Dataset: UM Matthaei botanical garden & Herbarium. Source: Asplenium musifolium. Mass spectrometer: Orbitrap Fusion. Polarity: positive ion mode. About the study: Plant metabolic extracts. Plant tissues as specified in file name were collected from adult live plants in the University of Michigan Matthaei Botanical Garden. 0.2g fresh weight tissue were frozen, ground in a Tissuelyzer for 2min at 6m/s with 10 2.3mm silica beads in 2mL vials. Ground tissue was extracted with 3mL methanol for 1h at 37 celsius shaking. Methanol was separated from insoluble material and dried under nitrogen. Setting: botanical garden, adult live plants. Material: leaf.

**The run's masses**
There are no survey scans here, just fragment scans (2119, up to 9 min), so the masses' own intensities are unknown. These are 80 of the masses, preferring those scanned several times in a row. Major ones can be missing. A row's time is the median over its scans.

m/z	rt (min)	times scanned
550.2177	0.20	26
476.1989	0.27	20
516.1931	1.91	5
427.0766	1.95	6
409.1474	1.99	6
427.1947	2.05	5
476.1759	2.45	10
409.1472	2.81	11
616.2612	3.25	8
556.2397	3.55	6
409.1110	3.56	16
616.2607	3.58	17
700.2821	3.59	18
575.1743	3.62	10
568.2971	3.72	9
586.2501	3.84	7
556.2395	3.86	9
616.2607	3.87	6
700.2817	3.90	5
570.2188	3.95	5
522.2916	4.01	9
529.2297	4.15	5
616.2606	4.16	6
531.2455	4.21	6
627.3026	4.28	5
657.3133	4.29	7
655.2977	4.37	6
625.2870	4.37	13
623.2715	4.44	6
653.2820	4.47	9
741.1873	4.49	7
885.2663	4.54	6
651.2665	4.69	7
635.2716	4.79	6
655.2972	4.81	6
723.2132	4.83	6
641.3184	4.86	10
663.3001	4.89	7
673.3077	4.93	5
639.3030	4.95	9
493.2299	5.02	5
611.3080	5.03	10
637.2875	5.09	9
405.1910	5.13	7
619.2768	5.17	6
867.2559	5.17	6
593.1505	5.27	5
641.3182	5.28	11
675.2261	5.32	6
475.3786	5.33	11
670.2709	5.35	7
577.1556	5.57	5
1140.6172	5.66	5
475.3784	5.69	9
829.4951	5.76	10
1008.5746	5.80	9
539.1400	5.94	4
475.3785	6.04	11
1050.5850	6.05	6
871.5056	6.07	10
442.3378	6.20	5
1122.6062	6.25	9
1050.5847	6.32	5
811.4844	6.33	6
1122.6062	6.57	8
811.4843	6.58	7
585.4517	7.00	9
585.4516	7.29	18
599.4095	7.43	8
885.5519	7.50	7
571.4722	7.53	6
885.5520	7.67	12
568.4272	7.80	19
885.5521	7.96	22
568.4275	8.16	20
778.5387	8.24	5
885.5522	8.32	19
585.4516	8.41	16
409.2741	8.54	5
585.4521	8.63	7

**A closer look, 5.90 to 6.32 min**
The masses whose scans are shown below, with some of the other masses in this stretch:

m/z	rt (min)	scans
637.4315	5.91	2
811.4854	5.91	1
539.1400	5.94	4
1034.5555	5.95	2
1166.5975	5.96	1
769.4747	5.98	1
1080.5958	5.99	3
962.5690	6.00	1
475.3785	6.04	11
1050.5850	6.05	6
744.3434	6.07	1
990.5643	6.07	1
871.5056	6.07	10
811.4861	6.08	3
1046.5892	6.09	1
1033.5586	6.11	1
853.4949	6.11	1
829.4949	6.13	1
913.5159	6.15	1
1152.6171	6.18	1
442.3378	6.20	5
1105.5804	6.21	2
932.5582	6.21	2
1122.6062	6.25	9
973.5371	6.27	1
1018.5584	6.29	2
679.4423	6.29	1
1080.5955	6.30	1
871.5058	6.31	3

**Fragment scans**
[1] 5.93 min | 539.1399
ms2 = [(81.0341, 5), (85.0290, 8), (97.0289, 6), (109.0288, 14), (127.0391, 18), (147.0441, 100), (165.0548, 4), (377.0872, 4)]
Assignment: Ion formula C24H27O14+; adduct and structure open. Confidence 0.98.
Peak formulas, by exact mass: m/z 81.0341 C5H5O+; m/z 85.0290 C4H5O2+; m/z 97.0289 C5H5O2+; m/z 109.0288 C6H5O2+; m/z 127.0391 C6H7O3+; m/z 147.0441 C9H7O2+

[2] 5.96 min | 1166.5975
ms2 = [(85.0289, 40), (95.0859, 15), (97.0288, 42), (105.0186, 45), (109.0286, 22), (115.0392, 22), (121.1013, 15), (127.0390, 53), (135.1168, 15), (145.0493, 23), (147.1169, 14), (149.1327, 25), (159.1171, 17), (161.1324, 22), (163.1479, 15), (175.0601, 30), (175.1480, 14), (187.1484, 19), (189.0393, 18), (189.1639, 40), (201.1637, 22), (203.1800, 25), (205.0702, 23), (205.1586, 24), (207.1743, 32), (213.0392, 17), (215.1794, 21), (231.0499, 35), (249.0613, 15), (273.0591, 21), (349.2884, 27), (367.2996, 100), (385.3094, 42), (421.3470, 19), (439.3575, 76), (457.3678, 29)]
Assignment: Ion formula probably C55H92NO25+. Confidence 0.61.
Peak formulas, by exact mass: m/z 85.0289 C4H5O2+; m/z 95.0859 C7H11+; m/z 97.0288 C5H5O2+; m/z 105.0186 C3H5O4+; m/z 109.0286 C6H5O2+; m/z 115.0392 C5H7O3+; m/z 121.1013 C9H13+; m/z 127.0390 C6H7O3+; m/z 135.1168 C10H15+; m/z 145.0493 C6H9O4+; m/z 147.1169 C11H15+; m/z 149.1327 C11H17+; m/z 159.1171 C12H15+; m/z 161.1324 C12H17+; m/z 163.1479 C12H19+; m/z 175.0601 C7H11O5+; m/z 175.1480 C13H19+; m/z 187.1484 C14H19+; m/z 189.0393 C7H9O6+; m/z 189.1639 C14H21+; m/z 201.1637 C15H21+; m/z 203.1800 C15H23+; m/z 205.0702 C8H13O6+; m/z 205.1586 C14H21O+; m/z 207.1743 C14H23O+; m/z 213.0392 C9H9O6+; m/z 215.1794 C16H23+; m/z 231.0499 C9H11O7+; m/z 249.0613 C9H13O8+; m/z 349.2884 C26H37+; m/z 367.2996 C26H39O+; m/z 385.3094 C26H41O2+; m/z 421.3470 C30H45O+; m/z 439.3575 C30H47O2+; m/z 457.3678 C30H49O3+
Candidates for C55H88O25 [M+NH4]+, with the chance of each: CC(=O)OC1C(O)C(C)OC(OC2C(O)C3(CO)C(O)CC4(C)C(=CCC5C6(C)CCC(OC7OC(C(=O)O)C(O)C(OC8OC(CO)C(O)C8O)C7OC7OC(CO)C(O)C(O)C7O)C(C)(C)C6CCC54C)C3CC2(C)C)C1O: 0.04; COC(=O)C1(C)CCC2(C(=O)OC3OC(CO)C(O)C(O)C3O)CCC3(C)C(=CCC4C5(C)CCC(OC6OC(CO)C(OC7OC(CO)C(O)C(O)C7O)C(O)C6OC6OC(CO)C(O)C(O)C6O)C(C)(C)C5CCC43C)C2C1: 0.03; CC(=O)OC1C(OC2OC(C)C(O)C(O)C2O)C(C)(C)CC2C3=CCC4C5(C)CCC(OC6OC(C(=O)O)C(O)C(OC7OC(CO)C(O)C7O)C6OC6OC(CO)C(O)C(O)C6O)C(C)(C)C5CCC4(C)C3(C)CC(O)C21CO: 0.03; not listed: 0.90

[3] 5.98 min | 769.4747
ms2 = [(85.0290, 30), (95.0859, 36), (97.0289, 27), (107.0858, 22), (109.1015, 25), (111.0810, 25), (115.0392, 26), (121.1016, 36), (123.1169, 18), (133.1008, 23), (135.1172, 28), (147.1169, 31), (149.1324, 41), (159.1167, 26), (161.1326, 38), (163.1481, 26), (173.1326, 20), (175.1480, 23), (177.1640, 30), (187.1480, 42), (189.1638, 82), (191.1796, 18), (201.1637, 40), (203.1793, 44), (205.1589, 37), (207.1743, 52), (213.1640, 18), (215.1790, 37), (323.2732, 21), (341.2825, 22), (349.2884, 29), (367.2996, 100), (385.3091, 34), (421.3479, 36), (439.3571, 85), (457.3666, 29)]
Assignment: Ion formula C41H69O13+; adduct and structure open. This ion alone may not settle the call. Confidence 0.91.
Peak formulas, by exact mass: m/z 85.0290 C4H5O2+; m/z 95.0859 C7H11+; m/z 97.0289 C5H5O2+; m/z 107.0858 C8H11+; m/z 109.1015 C8H13+; m/z 111.0810 C7H11O+; m/z 115.0392 C5H7O3+; m/z 121.1016 C9H13+; m/z 123.1169 C9H15+; m/z 133.1008 C10H13+; m/z 135.1172 C10H15+; m/z 147.1169 C11H15+; m/z 149.1324 C11H17+; m/z 159.1167 C12H15+; m/z 161.1326 C12H17+; m/z 163.1481 C12H19+; m/z 173.1326 C13H17+; m/z 175.1480 C13H19+; m/z 177.1640 C13H21+; m/z 187.1480 C14H19+; m/z 189.1638 C14H21+; m/z 191.1796 C14H23+; m/z 201.1637 C15H21+; m/z 203.1793 C15H23+; m/z 205.1589 C14H21O+; m/z 207.1743 C14H23O+; m/z 213.1640 C16H21+; m/z 215.1790 C16H23+; m/z 323.2732 C24H35+; m/z 349.2884 C26H37+; m/z 367.2996 C26H39O+; m/z 421.3479 C30H45O+; m/z 439.3571 C30H47O2+

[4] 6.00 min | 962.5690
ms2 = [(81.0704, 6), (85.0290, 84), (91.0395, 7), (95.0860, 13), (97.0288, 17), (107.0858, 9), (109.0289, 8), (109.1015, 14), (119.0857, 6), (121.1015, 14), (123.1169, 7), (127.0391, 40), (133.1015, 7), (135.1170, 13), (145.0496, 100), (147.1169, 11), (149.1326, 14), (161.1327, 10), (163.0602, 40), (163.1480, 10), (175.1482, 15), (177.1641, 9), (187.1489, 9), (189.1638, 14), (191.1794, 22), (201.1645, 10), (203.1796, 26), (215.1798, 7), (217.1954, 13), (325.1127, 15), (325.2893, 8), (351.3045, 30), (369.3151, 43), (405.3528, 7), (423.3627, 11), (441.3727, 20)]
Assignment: C48H84NO18+; most likely C48H80O18 as [M+NH4]+. No structure assigned. Confidence 0.99.
Peak formulas, by exact mass: m/z 81.0704 C6H9+; m/z 85.0290 C4H5O2+; m/z 91.0395 C3H7O3+; m/z 95.0860 C7H11+; m/z 97.0288 C5H5O2+; m/z 107.0858 C8H11+; m/z 109.0289 C6H5O2+; m/z 109.1015 C8H13+; m/z 119.0857 C9H11+; m/z 121.1015 C9H13+; m/z 123.1169 C9H15+; m/z 127.0391 C6H7O3+; m/z 133.1015 C10H13+; m/z 135.1170 C10H15+; m/z 145.0496 C6H9O4+; m/z 147.1169 C11H15+; m/z 149.1326 C11H17+; m/z 161.1327 C12H17+; m/z 163.0602 C6H11O5+; m/z 163.1480 C12H19+; m/z 175.1482 C13H19+; m/z 177.1641 C13H21+; m/z 187.1489 C14H19+; m/z 189.1638 C14H21+; m/z 191.1794 C14H23+; m/z 201.1645 C15H21+; m/z 203.1796 C15H23+; m/z 215.1798 C16H23+; m/z 217.1954 C16H25+; m/z 325.1127 C12H21O10+; m/z 325.2893 C24H37+; m/z 351.3045 C26H39+; m/z 369.3151 C26H41O+; m/z 405.3528 C30H45+; m/z 423.3627 C30H47O+; m/z 441.3727 C30H49O2+

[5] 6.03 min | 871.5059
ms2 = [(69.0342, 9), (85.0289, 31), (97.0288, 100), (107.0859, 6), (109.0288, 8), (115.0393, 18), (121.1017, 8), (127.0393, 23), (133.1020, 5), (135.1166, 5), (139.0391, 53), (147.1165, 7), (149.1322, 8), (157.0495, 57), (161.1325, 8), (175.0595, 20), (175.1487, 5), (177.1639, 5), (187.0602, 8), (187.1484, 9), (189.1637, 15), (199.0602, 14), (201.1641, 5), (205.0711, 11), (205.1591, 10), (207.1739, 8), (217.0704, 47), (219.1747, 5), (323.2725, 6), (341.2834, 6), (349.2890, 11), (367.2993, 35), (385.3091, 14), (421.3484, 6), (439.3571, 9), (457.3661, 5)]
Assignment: C45H75O16+; most likely C45H74O16 as [M+H]+. No structure assigned. Confidence 0.96. Class: Steroids and steroid derivatives.
Peak formulas, by exact mass: m/z 69.0342 C4H5O+; m/z 85.0289 C4H5O2+; m/z 97.0288 C5H5O2+; m/z 107.0859 C8H11+; m/z 109.0288 C6H5O2+; m/z 115.0393 C5H7O3+; m/z 121.1017 C9H13+; m/z 127.0393 C6H7O3+; m/z 133.1020 C10H13+; m/z 135.1166 C10H15+; m/z 139.0391 C7H7O3+; m/z 147.1165 C11H15+; m/z 149.1322 C11H17+; m/z 157.0495 C7H9O4+; m/z 161.1325 C12H17+; m/z 175.0595 C7H11O5+; m/z 175.1487 C13H19+; m/z 177.1639 C13H21+; m/z 187.0602 C8H11O5+; m/z 187.1484 C14H19+; m/z 189.1637 C14H21+; m/z 199.0602 C9H11O5+; m/z 201.1641 C15H21+; m/z 205.0711 C8H13O6+; m/z 205.1591 C14H21O+; m/z 207.1739 C14H23O+; m/z 217.0704 C9H13O6+; m/z 219.1747 C15H23O+; m/z 341.2834 C24H37O+; m/z 349.2890 C26H37+; m/z 367.2993 C26H39O+; m/z 439.3571 C30H47O2+

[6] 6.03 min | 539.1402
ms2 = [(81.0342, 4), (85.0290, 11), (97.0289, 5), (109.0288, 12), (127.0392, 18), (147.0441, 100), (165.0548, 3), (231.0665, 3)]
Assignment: Ion formula C24H27O14+; adduct and structure open. Confidence 0.98.
Peak formulas, by exact mass: m/z 85.0290 C4H5O2+; m/z 97.0289 C5H5O2+; m/z 109.0288 C6H5O2+; m/z 127.0392 C6H7O3+; m/z 147.0441 C9H7O2+

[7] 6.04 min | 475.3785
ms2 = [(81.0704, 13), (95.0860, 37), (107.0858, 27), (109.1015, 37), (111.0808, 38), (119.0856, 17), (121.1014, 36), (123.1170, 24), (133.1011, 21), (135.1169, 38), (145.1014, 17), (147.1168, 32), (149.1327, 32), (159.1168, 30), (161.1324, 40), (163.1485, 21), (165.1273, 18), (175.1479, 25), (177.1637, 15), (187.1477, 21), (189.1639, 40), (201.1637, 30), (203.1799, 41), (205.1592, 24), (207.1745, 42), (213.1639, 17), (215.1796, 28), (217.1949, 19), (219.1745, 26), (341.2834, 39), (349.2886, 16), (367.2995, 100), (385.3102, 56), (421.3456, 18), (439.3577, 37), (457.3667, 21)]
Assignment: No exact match. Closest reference: Protopanaxatriol, CC(C)=CCCC(C)(O)C1CCC2(C)C1C(O)CC1C3(C)CCC(O)C(C)(C)C3C(O)CC12C ([M+H-H2O]+ 459.3833), shifted by +15.9949 (+O). That gives C30H51O4+. Treat the relationship as a lead only.
Peak formulas, by exact mass: m/z 81.0704 C6H9+; m/z 95.0860 C7H11+; m/z 107.0858 C8H11+; m/z 109.1015 C8H13+; m/z 111.0808 C7H11O+; m/z 119.0856 C9H11+; m/z 121.1014 C9H13+; m/z 123.1170 C9H15+; m/z 133.1011 C10H13+; m/z 135.1169 C10H15+; m/z 145.1014 C11H13+; m/z 147.1168 C11H15+; m/z 149.1327 C11H17+; m/z 159.1168 C12H15+; m/z 161.1324 C12H17+; m/z 163.1485 C12H19+; m/z 165.1273 C11H17O+; m/z 175.1479 C13H19+; m/z 177.1637 C13H21+; m/z 187.1477 C14H19+; m/z 189.1639 C14H21+; m/z 201.1637 C15H21+; m/z 203.1799 C15H23+; m/z 205.1592 C14H21O+; m/z 207.1745 C14H23O+; m/z 213.1639 C16H21+; m/z 215.1796 C16H23+; m/z 217.1949 C16H25+; m/z 219.1745 C15H23O+; m/z 421.3456 C30H45O+; m/z 439.3577 C30H47O2+; m/z 457.3667 C30H49O3+

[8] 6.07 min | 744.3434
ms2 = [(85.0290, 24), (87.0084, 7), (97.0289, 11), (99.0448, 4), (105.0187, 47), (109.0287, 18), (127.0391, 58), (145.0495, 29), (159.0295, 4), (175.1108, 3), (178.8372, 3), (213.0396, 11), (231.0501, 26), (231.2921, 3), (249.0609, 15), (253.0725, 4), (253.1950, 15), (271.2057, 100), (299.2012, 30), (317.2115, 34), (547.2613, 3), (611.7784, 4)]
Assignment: C35H54NO16+; most likely C35H50O16 as [M+NH4]+. No structure assigned. Confidence 0.94. Class: Prenol lipids.
Peak formulas, by exact mass: m/z 85.0290 C4H5O2+; m/z 87.0084 C3H3O3+; m/z 97.0289 C5H5O2+; m/z 105.0187 C3H5O4+; m/z 109.0287 C6H5O2+; m/z 127.0391 C6H7O3+; m/z 145.0495 C6H9O4+; m/z 159.0295 C6H7O5+; m/z 213.0396 C9H9O6+; m/z 231.0501 C9H11O7+; m/z 249.0609 C9H13O8+; m/z 253.1950 C19H25+; m/z 271.2057 C19H27O+; m/z 299.2012 C20H27O2+; m/z 317.2115 C20H29O3+

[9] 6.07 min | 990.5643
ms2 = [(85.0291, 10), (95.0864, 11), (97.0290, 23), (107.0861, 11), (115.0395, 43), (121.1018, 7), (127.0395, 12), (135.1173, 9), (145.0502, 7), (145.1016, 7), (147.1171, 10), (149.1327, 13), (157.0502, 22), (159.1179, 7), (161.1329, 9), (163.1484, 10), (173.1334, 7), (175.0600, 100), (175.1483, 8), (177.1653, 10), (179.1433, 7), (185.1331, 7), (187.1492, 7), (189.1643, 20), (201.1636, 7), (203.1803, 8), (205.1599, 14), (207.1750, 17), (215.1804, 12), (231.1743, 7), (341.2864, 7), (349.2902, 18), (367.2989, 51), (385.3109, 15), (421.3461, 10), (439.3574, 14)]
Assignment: C49H84NO19+; most likely C49H80O19 as [M+NH4]+. No structure assigned. Confidence 0.99. Class: Steroids and steroid derivatives.
Peak formulas, by exact mass: m/z 85.0291 C4H5O2+; m/z 95.0864 C7H11+; m/z 97.0290 C5H5O2+; m/z 107.0861 C8H11+; m/z 115.0395 C5H7O3+; m/z 121.1018 C9H13+; m/z 127.0395 C6H7O3+; m/z 135.1173 C10H15+; m/z 145.0502 C6H9O4+; m/z 145.1016 C11H13+; m/z 147.1171 C11H15+; m/z 149.1327 C11H17+; m/z 157.0502 C7H9O4+; m/z 159.1179 C12H15+; m/z 161.1329 C12H17+; m/z 163.1484 C12H19+; m/z 173.1334 C13H17+; m/z 175.0600 C7H11O5+; m/z 175.1483 C13H19+; m/z 179.1433 C12H19O+; m/z 185.1331 C14H17+; m/z 187.1492 C14H19+; m/z 189.1643 C14H21+; m/z 201.1636 C15H21+; m/z 203.1803 C15H23+; m/z 207.1750 C14H23O+; m/z 215.1804 C16H23+; m/z 231.1743 C16H23O+; m/z 349.2902 C26H37+; m/z 367.2989 C26H39O+; m/z 385.3109 C26H41O2+; m/z 421.3461 C30H45O+; m/z 439.3574 C30H47O2+

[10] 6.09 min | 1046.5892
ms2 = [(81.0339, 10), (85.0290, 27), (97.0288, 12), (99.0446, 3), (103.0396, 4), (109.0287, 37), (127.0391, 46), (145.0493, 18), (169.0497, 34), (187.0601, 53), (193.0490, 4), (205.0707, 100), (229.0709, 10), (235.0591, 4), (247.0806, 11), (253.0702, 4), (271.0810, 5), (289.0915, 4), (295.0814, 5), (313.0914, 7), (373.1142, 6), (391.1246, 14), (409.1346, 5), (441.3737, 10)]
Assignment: Ion formula probably C52H88NO20+. Confidence 0.60. Class: Prenol lipids.
Peak formulas, by exact mass: m/z 81.0339 C5H5O+; m/z 85.0290 C4H5O2+; m/z 97.0288 C5H5O2+; m/z 103.0396 C4H7O3+; m/z 109.0287 C6H5O2+; m/z 127.0391 C6H7O3+; m/z 145.0493 C6H9O4+; m/z 169.0497 C8H9O4+; m/z 187.0601 C8H11O5+; m/z 193.0490 C10H9O4+; m/z 205.0707 C8H13O6+; m/z 229.0709 C10H13O6+; m/z 247.0806 C10H15O7+; m/z 271.0810 C12H15O7+; m/z 289.0915 C12H17O8+; m/z 295.0814 C14H15O7+; m/z 313.0914 C14H17O8+; m/z 373.1142 C16H21O10+; m/z 391.1246 C16H23O11+; m/z 409.1346 C16H25O12+; m/z 441.3737 C30H49O2+

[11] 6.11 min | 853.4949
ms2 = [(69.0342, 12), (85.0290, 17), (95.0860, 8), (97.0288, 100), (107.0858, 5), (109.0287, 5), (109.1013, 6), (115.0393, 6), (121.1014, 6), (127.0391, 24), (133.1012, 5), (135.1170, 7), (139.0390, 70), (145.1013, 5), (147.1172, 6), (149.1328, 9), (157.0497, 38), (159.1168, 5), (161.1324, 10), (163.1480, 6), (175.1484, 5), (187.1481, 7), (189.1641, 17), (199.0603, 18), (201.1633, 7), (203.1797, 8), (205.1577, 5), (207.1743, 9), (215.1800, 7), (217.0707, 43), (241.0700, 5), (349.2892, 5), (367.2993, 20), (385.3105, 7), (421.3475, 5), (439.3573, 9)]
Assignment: Ion formula C45H73O15+; adduct and structure open. Confidence 0.99. Class: Steroids and steroid derivatives.
Peak formulas, by exact mass: m/z 69.0342 C4H5O+; m/z 85.0290 C4H5O2+; m/z 95.0860 C7H11+; m/z 97.0288 C5H5O2+; m/z 107.0858 C8H11+; m/z 109.0287 C6H5O2+; m/z 109.1013 C8H13+; m/z 115.0393 C5H7O3+; m/z 121.1014 C9H13+; m/z 127.0391 C6H7O3+; m/z 133.1012 C10H13+; m/z 135.1170 C10H15+; m/z 139.0390 C7H7O3+; m/z 145.1013 C11H13+; m/z 147.1172 C11H15+; m/z 149.1328 C11H17+; m/z 157.0497 C7H9O4+; m/z 159.1168 C12H15+; m/z 161.1324 C12H17+; m/z 163.1480 C12H19+; m/z 175.1484 C13H19+; m/z 187.1481 C14H19+; m/z 189.1641 C14H21+; m/z 199.0603 C9H11O5+; m/z 201.1633 C15H21+; m/z 203.1797 C15H23+; m/z 207.1743 C14H23O+; m/z 215.1800 C16H23+; m/z 217.0707 C9H13O6+; m/z 241.0700 C11H13O6+; m/z 349.2892 C26H37+; m/z 367.2993 C26H39O+; m/z 385.3105 C26H41O2+; m/z 421.3475 C30H45O+; m/z 439.3573 C30H47O2+

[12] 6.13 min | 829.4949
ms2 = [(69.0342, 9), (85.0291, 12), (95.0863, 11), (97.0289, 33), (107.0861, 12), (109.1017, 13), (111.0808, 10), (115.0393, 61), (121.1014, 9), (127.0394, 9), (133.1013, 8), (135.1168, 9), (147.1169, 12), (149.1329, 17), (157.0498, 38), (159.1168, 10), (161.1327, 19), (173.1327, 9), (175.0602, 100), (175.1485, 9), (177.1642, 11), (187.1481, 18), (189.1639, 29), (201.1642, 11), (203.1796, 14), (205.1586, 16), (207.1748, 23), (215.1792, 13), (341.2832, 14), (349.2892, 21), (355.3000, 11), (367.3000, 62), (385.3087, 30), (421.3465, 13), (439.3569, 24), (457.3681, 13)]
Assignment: C43H73O15+; most likely C43H72O15 as [M+H]+. No structure assigned. Confidence 0.97. Class: Steroids and steroid derivatives.
Peak formulas, by exact mass: m/z 69.0342 C4H5O+; m/z 85.0291 C4H5O2+; m/z 95.0863 C7H11+; m/z 97.0289 C5H5O2+; m/z 107.0861 C8H11+; m/z 109.1017 C8H13+; m/z 111.0808 C7H11O+; m/z 115.0393 C5H7O3+; m/z 121.1014 C9H13+; m/z 127.0394 C6H7O3+; m/z 133.1013 C10H13+; m/z 135.1168 C10H15+; m/z 147.1169 C11H15+; m/z 149.1329 C11H17+; m/z 157.0498 C7H9O4+; m/z 159.1168 C12H15+; m/z 161.1327 C12H17+; m/z 173.1327 C13H17+; m/z 175.0602 C7H11O5+; m/z 175.1485 C13H19+; m/z 177.1642 C13H21+; m/z 187.1481 C14H19+; m/z 189.1639 C14H21+; m/z 201.1642 C15H21+; m/z 203.1796 C15H23+; m/z 205.1586 C14H21O+; m/z 207.1748 C14H23O+; m/z 215.1792 C16H23+; m/z 341.2832 C24H37O+; m/z 349.2892 C26H37+; m/z 355.3000 C25H39O+; m/z 367.3000 C26H39O+; m/z 421.3465 C30H45O+; m/z 439.3569 C30H47O2+; m/z 457.3681 C30H49O3+

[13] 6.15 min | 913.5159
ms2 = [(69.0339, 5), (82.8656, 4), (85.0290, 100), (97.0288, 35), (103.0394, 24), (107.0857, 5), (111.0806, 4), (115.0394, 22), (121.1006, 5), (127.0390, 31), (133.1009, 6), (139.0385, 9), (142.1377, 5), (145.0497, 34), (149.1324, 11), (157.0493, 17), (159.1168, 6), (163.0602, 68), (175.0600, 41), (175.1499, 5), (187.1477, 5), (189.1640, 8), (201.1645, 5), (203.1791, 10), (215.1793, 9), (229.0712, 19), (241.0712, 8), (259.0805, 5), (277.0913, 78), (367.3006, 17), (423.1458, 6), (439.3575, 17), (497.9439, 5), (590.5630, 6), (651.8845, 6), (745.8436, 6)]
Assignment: C47H77O17+; most likely C47H76O17 as [M+H]+. No structure assigned. Confidence 0.92. Class: Prenol lipids.
Peak formulas, by exact mass: m/z 69.0339 C4H5O+; m/z 85.0290 C4H5O2+; m/z 97.0288 C5H5O2+; m/z 103.0394 C4H7O3+; m/z 107.0857 C8H11+; m/z 111.0806 C7H11O+; m/z 115.0394 C5H7O3+; m/z 121.1006 C9H13+; m/z 127.0390 C6H7O3+; m/z 133.1009 C10H13+; m/z 139.0385 C7H7O3+; m/z 145.0497 C6H9O4+; m/z 149.1324 C11H17+; m/z 157.0493 C7H9O4+; m/z 159.1168 C12H15+; m/z 163.0602 C6H11O5+; m/z 175.0600 C7H11O5+; m/z 187.1477 C14H19+; m/z 189.1640 C14H21+; m/z 201.1645 C15H21+; m/z 203.1791 C15H23+; m/z 215.1793 C16H23+; m/z 229.0712 C10H13O6+; m/z 241.0712 C11H13O6+; m/z 259.0805 C11H15O7+; m/z 277.0913 C11H17O8+; m/z 367.3006 C26H39O+; m/z 439.3575 C30H47O2+
Candidates for C47H76O17 [M+H]+, with the chance of each: CC1(C)CCC2(C(=O)O)CCC3(C)C(=CCC4C5(C)CCC(OC6OCC(O)C(O)C6OC6OC(CO)C(O)C(O)C6OC6OC(CO)C(O)C(O)C6O)C(C)(C)C5CCC43C)C2C1: 0.05; Nudicaucin B, CC1(C)CCC2(C(=O)OC3OC(CO)C(O)C(O)C3O)CCC3(C)C(=CCC4C5(C)CCC(OC6OCC(O)C(OC7OC(CO)C(O)C(O)C7O)C6O)C(C)(C)C5CCC43C)C2C1: 0.04; CC1(C)CCC2(C(=O)OC3OC(COC4OC(CO)C(O)C(O)C4O)C(O)C(O)C3O)CCC3(C)C(=CCC4C5(C)CCC(OC6OCC(O)C(O)C6O)C(C)(C)C5CCC43C)C2C1: 0.04; not listed: 0.87

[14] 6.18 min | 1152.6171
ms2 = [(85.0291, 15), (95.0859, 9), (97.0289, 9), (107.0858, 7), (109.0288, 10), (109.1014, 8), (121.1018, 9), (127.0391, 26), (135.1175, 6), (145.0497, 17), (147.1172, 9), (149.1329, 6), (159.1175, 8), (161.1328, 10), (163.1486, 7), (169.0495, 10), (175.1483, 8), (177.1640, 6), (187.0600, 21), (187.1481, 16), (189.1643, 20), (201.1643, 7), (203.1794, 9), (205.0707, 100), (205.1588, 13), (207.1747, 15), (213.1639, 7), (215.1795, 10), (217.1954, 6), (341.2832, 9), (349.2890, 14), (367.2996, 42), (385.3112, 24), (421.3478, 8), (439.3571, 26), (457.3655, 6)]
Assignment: C55H94NO24+; most likely C55H90O24 as [M+NH4]+. No structure assigned. Confidence 0.82.
Peak formulas, by exact mass: m/z 85.0291 C4H5O2+; m/z 95.0859 C7H11+; m/z 97.0289 C5H5O2+; m/z 107.0858 C8H11+; m/z 109.0288 C6H5O2+; m/z 109.1014 C8H13+; m/z 121.1018 C9H13+; m/z 127.0391 C6H7O3+; m/z 135.1175 C10H15+; m/z 145.0497 C6H9O4+; m/z 147.1172 C11H15+; m/z 149.1329 C11H17+; m/z 159.1175 C12H15+; m/z 161.1328 C12H17+; m/z 163.1486 C12H19+; m/z 169.0495 C8H9O4+; m/z 175.1483 C13H19+; m/z 177.1640 C13H21+; m/z 187.0600 C8H11O5+; m/z 187.1481 C14H19+; m/z 189.1643 C14H21+; m/z 201.1643 C15H21+; m/z 203.1794 C15H23+; m/z 205.0707 C8H13O6+; m/z 205.1588 C14H21O+; m/z 207.1747 C14H23O+; m/z 213.1639 C16H21+; m/z 215.1795 C16H23+; m/z 217.1954 C16H25+; m/z 341.2832 C24H37O+; m/z 349.2890 C26H37+; m/z 367.2996 C26H39O+; m/z 385.3112 C26H41O2+; m/z 421.3478 C30H45O+; m/z 439.3571 C30H47O2+
Candidates for C55H90O24 [M+NH4]+, with the chance of each: Yesanchinoside j, CC(=O)OCC1OC(OC2CCC3(C)C(=CC(O)C4(C)C3CC(O)C3C(C(C)(CCC=C(C)C)OC5OC(COC6OCC(O)C(O)C6O)C(O)C(O)C5O)CCC34C)C2(C)C)C(OC2OC(CO)C(O)C(O)C2O)C(O)C1O: 0.15; not listed: 0.85

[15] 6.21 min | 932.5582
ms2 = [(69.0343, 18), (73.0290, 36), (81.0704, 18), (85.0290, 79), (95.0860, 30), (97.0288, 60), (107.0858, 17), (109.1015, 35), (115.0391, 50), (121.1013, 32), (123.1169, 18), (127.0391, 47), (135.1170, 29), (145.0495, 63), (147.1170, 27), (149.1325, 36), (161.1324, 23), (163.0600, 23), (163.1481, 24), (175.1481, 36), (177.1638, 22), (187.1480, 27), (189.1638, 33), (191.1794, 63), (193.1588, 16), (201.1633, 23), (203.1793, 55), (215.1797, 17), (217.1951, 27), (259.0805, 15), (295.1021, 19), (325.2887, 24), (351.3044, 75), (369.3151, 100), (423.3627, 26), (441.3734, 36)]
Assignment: C47H82NO17+; most likely C47H78O17 as [M+NH4]+. No structure assigned. Confidence 0.99. Class: Prenol lipids.
Peak formulas, by exact mass: m/z 69.0343 C4H5O+; m/z 73.0290 C3H5O2+; m/z 81.0704 C6H9+; m/z 85.0290 C4H5O2+; m/z 95.0860 C7H11+; m/z 97.0288 C5H5O2+; m/z 107.0858 C8H11+; m/z 109.1015 C8H13+; m/z 115.0391 C5H7O3+; m/z 121.1013 C9H13+; m/z 123.1169 C9H15+; m/z 127.0391 C6H7O3+; m/z 135.1170 C10H15+; m/z 145.0495 C6H9O4+; m/z 147.1170 C11H15+; m/z 149.1325 C11H17+; m/z 161.1324 C12H17+; m/z 163.0600 C6H11O5+; m/z 163.1481 C12H19+; m/z 175.1481 C13H19+; m/z 177.1638 C13H21+; m/z 187.1480 C14H19+; m/z 189.1638 C14H21+; m/z 191.1794 C14H23+; m/z 193.1588 C13H21O+; m/z 201.1633 C15H21+; m/z 203.1793 C15H23+; m/z 215.1797 C16H23+; m/z 217.1951 C16H25+; m/z 259.0805 C11H15O7+; m/z 295.1021 C11H19O9+; m/z 325.2887 C24H37+; m/z 351.3044 C26H39+; m/z 369.3151 C26H41O+; m/z 423.3627 C30H47O+; m/z 441.3734 C30H49O2+

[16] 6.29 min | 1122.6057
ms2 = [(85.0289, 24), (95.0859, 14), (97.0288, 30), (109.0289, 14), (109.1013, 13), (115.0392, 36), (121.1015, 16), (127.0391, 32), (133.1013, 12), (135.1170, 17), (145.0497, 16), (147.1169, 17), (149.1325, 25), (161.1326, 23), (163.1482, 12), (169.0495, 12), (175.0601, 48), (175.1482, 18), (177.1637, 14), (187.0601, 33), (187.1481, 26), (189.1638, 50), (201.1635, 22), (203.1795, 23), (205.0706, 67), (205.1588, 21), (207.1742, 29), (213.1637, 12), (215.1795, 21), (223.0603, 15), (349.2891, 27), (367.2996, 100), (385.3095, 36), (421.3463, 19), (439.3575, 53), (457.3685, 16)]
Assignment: C54H92NO23+; most likely C54H88O23 as [M+NH4]+. No structure assigned. Confidence 0.94.
Peak formulas, by exact mass: m/z 85.0289 C4H5O2+; m/z 95.0859 C7H11+; m/z 97.0288 C5H5O2+; m/z 109.0289 C6H5O2+; m/z 109.1013 C8H13+; m/z 115.0392 C5H7O3+; m/z 121.1015 C9H13+; m/z 127.0391 C6H7O3+; m/z 133.1013 C10H13+; m/z 135.1170 C10H15+; m/z 145.0497 C6H9O4+; m/z 147.1169 C11H15+; m/z 149.1325 C11H17+; m/z 161.1326 C12H17+; m/z 163.1482 C12H19+; m/z 169.0495 C8H9O4+; m/z 175.0601 C7H11O5+; m/z 175.1482 C13H19+; m/z 177.1637 C13H21+; m/z 187.0601 C8H11O5+; m/z 187.1481 C14H19+; m/z 189.1638 C14H21+; m/z 201.1635 C15H21+; m/z 203.1795 C15H23+; m/z 205.0706 C8H13O6+; m/z 205.1588 C14H21O+; m/z 207.1742 C14H23O+; m/z 213.1637 C16H21+; m/z 215.1795 C16H23+; m/z 223.0603 C11H11O5+; m/z 349.2891 C26H37+; m/z 367.2996 C26H39O+; m/z 385.3095 C26H41O2+; m/z 421.3463 C30H45O+; m/z 439.3575 C30H47O2+; m/z 457.3685 C30H49O3+

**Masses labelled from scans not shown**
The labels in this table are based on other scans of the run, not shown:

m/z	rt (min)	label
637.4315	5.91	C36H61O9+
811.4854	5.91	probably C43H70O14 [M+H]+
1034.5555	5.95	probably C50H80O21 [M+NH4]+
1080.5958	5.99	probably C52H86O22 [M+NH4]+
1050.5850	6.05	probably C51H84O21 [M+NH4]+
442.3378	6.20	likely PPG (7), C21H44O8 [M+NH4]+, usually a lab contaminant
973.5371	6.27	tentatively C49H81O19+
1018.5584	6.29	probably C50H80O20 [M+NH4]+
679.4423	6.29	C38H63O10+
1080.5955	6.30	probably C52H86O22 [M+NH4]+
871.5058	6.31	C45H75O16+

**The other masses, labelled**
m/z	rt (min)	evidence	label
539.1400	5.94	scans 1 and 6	C24H27O14+
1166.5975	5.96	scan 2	tentatively C55H92NO25+
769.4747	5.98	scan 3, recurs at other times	probably C41H69O13+ (perhaps background, or a peak's tail)
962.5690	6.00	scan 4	probably C48H80O18 [M+NH4]+
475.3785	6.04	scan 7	C30H51O4+
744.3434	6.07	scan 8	probably C35H50O16 [M+NH4]+
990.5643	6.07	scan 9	probably C49H80O19 [M+NH4]+
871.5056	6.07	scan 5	probably C45H74O16 [M+H]+
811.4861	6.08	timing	probably [M+H-H2O]+ of the molecule that gives 829.4949 (C43H72O15)
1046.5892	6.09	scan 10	tentatively C52H88NO20+
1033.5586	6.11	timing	probably [M+H]+ of the molecule that gives 1050.5850 (C51H84O21)
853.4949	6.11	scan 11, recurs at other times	C45H73O15+ (perhaps background, or a peak's tail)
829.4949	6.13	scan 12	probably C43H72O15 [M+H]+
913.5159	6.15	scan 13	probably C47H76O17 [M+H]+
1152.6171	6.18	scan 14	probably C55H90O24 [M+NH4]+
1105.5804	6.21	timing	probably [M+H]+ of the molecule that gives 1122.6062 (C54H88O23)
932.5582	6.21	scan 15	probably C47H78O17 [M+NH4]+
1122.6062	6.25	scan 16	probably C54H88O23 [M+NH4]+

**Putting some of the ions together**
- At 6.05 min, 2 masses probably come from one molecule, C51H84O21: 1050.5850 [M+NH4]+ and 1033.5586 [M+H]+.
- At 6.13 min, 2 masses probably come from one molecule, C43H72O15: 829.4949 [M+H]+ and 811.4861 [M+H-H2O]+.
- At 6.25 min, 2 masses probably come from one molecule, C54H88O23: 1122.6062 [M+NH4]+ and 1105.5804 [M+H]+.